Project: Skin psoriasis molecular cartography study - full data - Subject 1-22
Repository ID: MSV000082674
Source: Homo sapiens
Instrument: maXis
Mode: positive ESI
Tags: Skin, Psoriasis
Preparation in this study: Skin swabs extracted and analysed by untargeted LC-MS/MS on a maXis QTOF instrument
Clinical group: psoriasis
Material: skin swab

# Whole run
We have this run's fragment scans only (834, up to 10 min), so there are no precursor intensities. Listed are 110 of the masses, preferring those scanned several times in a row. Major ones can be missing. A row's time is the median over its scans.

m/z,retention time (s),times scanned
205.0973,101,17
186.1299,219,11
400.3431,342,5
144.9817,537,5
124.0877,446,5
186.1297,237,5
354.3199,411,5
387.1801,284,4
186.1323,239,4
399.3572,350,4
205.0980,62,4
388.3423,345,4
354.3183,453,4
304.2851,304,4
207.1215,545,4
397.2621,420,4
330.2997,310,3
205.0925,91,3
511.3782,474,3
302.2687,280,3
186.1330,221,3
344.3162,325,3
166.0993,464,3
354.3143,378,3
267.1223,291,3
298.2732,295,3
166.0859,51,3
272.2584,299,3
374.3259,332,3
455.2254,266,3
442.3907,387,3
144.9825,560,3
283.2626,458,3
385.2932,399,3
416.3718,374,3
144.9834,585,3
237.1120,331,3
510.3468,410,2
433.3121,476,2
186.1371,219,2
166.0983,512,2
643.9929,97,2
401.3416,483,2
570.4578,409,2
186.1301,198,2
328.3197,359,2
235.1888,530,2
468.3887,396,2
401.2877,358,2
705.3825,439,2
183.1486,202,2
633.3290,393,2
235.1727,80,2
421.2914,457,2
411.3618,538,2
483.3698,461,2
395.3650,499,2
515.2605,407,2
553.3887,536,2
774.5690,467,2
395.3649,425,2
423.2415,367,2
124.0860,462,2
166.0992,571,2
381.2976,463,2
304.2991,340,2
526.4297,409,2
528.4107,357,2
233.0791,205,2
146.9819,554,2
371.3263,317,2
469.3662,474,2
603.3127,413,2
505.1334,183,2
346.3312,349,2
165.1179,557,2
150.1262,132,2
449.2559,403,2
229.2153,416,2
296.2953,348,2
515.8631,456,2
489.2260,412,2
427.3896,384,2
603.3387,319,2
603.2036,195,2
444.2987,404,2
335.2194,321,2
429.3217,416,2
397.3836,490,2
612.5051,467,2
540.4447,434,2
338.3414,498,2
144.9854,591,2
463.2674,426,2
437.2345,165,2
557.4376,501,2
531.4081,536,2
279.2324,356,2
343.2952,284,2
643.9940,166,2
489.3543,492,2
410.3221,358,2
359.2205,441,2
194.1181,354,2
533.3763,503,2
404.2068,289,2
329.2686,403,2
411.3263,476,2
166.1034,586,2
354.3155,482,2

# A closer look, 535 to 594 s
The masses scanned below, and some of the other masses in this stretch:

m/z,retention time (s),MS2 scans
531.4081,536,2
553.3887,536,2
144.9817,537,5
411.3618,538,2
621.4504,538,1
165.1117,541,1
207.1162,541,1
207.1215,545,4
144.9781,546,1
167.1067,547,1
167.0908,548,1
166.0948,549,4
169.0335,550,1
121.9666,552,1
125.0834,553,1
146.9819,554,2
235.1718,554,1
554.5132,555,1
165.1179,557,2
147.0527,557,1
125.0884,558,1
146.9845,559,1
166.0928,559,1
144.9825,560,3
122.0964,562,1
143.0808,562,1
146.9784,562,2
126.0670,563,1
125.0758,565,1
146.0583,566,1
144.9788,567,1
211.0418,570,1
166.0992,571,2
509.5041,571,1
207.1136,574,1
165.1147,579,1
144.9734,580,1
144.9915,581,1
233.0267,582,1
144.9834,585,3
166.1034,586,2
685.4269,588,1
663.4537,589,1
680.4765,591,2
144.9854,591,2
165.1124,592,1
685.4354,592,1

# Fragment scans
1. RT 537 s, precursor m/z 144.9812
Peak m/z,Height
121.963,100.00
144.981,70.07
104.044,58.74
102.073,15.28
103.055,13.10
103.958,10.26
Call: Ion formula probably C2H7ClO3P+. Some main peaks are unassigned, so the spectrum may be mixed.

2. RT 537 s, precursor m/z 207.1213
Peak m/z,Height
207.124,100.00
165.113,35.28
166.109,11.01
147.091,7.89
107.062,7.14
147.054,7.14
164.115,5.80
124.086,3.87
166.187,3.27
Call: Precursor loses HNCO to 164.115.

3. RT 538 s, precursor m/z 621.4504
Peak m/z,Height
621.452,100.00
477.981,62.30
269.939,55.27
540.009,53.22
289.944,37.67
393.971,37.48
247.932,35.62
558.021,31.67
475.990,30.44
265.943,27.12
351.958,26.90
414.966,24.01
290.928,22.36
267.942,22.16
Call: Ion formula probably C38H62NaO5+. This ion alone may not settle the call. Some main peaks are unassigned, so the spectrum may be mixed.

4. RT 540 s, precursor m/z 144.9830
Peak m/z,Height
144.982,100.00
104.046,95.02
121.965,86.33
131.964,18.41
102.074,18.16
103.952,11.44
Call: The ion is C5H2N2NaS+. Some main peaks are unassigned, so the spectrum may be mixed.

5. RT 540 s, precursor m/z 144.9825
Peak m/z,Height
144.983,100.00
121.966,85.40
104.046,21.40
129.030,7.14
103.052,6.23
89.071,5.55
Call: Ion formula probably C5H2N2NaS+. Some main peaks are unassigned, so the spectrum may be mixed.

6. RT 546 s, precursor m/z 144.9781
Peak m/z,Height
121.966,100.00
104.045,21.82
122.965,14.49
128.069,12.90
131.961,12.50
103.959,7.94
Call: Likely inorganic or metal-containing ion. (p = 0.80)

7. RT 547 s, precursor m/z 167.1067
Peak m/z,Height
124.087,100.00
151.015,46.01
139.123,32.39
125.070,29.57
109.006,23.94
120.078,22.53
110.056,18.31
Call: Ion formula probably C10H15O2+.

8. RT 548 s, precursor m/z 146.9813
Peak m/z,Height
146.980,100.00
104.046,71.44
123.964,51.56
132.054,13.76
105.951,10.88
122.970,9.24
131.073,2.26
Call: Likely inorganic or metal-containing ion. A better scan would help confirm this. (p = 0.54)

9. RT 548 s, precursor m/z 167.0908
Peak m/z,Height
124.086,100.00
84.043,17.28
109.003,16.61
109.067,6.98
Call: Ion formula probably C5H12N4NaO+. (p = 0.54).
Peak assignments: 84.043 = C4H6NO+ (CH6N3Na lost) | 124.086 = C4H11N3Na+ (HNCO lost)

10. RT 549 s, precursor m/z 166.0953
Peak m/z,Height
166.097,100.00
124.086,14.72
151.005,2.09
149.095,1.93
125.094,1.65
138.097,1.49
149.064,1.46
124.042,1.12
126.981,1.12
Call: C8H12N3O+; most likely C8H11N3O as [M+H]+. No structure assigned. (p = 0.81).
Peak assignments: 124.086 = C6H10N3+ (C2H2O lost) | 149.095 = C8H11N3+• | 166.097 = C8H12N3O+ precursor

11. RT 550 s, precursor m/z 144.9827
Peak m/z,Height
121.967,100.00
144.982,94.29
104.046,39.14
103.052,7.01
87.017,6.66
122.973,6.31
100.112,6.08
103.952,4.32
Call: Likely inorganic or metal-containing ion. (p = 0.80)

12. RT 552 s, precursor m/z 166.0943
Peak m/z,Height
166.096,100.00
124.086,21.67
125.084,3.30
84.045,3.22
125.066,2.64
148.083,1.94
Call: Ion formula probably C6H13N3NaO+. A better scan would help confirm this.

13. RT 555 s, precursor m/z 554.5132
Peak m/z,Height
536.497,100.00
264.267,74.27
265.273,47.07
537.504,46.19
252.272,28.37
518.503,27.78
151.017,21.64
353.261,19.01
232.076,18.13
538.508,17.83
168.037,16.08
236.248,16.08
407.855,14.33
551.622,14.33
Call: The ion is C34H68NO4+. A better scan would help confirm this. Some main peaks are unassigned, so the spectrum may be mixed.

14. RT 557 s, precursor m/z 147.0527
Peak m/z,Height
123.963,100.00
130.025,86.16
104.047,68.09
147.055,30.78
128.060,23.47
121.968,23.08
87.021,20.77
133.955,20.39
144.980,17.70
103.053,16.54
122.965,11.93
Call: Likely inorganic or metal-containing ion. A better scan would help confirm this. (p = 0.71)

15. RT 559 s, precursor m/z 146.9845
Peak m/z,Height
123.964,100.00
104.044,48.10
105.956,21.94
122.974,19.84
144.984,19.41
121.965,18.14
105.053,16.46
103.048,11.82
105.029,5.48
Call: Likely inorganic or metal-containing ion. A better scan would help confirm this. (p = 0.55)

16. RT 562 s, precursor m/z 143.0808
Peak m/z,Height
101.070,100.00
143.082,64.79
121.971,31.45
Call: Ion formula probably C6H11N2O2+. A better scan would help confirm this.

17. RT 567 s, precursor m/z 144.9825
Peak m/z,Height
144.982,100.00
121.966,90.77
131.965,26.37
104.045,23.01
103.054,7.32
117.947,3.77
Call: Ion formula probably C5H2N2NaS+. A better scan would help confirm this. Some main peaks are unassigned, so the spectrum may be mixed.

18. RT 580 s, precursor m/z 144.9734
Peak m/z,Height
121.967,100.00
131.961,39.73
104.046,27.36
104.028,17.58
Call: Likely inorganic or metal-containing ion. (p = 0.80)

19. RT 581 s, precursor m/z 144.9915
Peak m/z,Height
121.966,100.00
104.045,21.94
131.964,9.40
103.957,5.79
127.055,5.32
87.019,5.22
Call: Likely inorganic or metal-containing ion. (p = 0.80)

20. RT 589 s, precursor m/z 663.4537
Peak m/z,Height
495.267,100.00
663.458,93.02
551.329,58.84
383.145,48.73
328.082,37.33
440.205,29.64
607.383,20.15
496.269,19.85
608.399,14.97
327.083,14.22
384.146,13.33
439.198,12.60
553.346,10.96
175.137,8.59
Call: Likely Tris(2,4-di-tert-butylphenyl)phosphate, CC(C)(C)c1ccc(OP(=O)(Oc2ccc(C(C)(C)C)cc2C(C)(C)C)Oc2ccc(C(C)(C)C)cc2C(C)(C)C)c(C(C)(C)C)c1 (C42H63O4P, [M+H]+).

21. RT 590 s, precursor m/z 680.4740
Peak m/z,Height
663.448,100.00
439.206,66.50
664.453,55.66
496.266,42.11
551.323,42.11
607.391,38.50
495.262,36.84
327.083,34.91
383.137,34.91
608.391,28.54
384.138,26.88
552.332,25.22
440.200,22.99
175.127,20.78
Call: Appears at about the same time as scan 20, and the two masses fit one molecule, C42H63O4P, as [M+H]+ there and [M+NH4]+ here. The ion is then C42H67NO4P+.

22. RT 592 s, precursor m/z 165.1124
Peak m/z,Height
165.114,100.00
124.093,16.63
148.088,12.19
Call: Ion formula probably C8H13N4+. A better scan would help confirm this.

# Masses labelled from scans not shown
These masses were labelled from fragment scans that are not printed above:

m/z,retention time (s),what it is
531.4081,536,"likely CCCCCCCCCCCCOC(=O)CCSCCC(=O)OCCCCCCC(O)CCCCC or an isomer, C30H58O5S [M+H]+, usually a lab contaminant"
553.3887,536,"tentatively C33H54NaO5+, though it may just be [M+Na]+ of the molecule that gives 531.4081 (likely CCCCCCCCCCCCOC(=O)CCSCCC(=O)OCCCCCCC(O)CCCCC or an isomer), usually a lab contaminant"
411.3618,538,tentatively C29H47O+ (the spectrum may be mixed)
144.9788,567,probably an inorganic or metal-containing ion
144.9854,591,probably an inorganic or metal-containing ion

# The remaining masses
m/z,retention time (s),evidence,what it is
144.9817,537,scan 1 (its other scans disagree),tentatively C2H7ClO3P+ (the spectrum may be mixed)
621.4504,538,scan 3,tentatively C38H62NaO5+ (the spectrum may be mixed)
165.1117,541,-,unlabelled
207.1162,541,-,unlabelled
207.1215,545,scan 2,unlabelled
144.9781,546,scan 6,probably an inorganic or metal-containing ion
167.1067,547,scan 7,tentatively C10H15O2+
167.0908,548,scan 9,tentatively C5H12N4NaO+
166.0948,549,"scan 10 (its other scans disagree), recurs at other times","probably C8H11N3O [M+H]+ (perhaps background, or a peak's tail)"
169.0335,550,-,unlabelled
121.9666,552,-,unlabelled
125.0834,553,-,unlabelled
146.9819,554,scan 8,probably an inorganic or metal-containing ion
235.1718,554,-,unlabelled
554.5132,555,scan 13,probably C34H68NO4+ (the spectrum may be mixed)
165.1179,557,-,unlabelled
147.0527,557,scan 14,probably an inorganic or metal-containing ion
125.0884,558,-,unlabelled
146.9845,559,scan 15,probably an inorganic or metal-containing ion
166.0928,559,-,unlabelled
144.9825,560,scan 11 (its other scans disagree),probably an inorganic or metal-containing ion
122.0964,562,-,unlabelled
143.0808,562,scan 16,tentatively C6H11N2O2+
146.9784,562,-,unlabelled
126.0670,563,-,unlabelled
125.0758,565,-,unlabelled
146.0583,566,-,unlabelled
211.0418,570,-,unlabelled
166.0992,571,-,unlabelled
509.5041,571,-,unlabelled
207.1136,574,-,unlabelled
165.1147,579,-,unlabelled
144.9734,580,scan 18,probably an inorganic or metal-containing ion
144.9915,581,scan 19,probably an inorganic or metal-containing ion
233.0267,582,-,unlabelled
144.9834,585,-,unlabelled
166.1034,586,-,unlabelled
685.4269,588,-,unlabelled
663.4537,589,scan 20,"likely Tris(2,4-di-tert-butylphenyl)phosphate, C42H63O4P [M+H]+, usually a lab contaminant"
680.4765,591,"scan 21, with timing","probably [M+NH4]+ of the molecule that gives 663.4537 (likely Tris(2,4-di-tert-butylphenyl)phosphate), usually a lab contaminant"
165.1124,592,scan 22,tentatively C8H13N4+
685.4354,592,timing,"probably [M+Na]+ of the molecule that gives 663.4537 (likely Tris(2,4-di-tert-butylphenyl)phosphate), usually a lab contaminant"

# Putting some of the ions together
- At 589 s, 3 masses probably come from one molecule, likely Tris(2,4-di-tert-butylphenyl)phosphate (C42H63O4P), usually a lab contaminant: 663.4537 [M+H]+, 685.4354 [M+Na]+ and 680.4765 [M+NH4]+.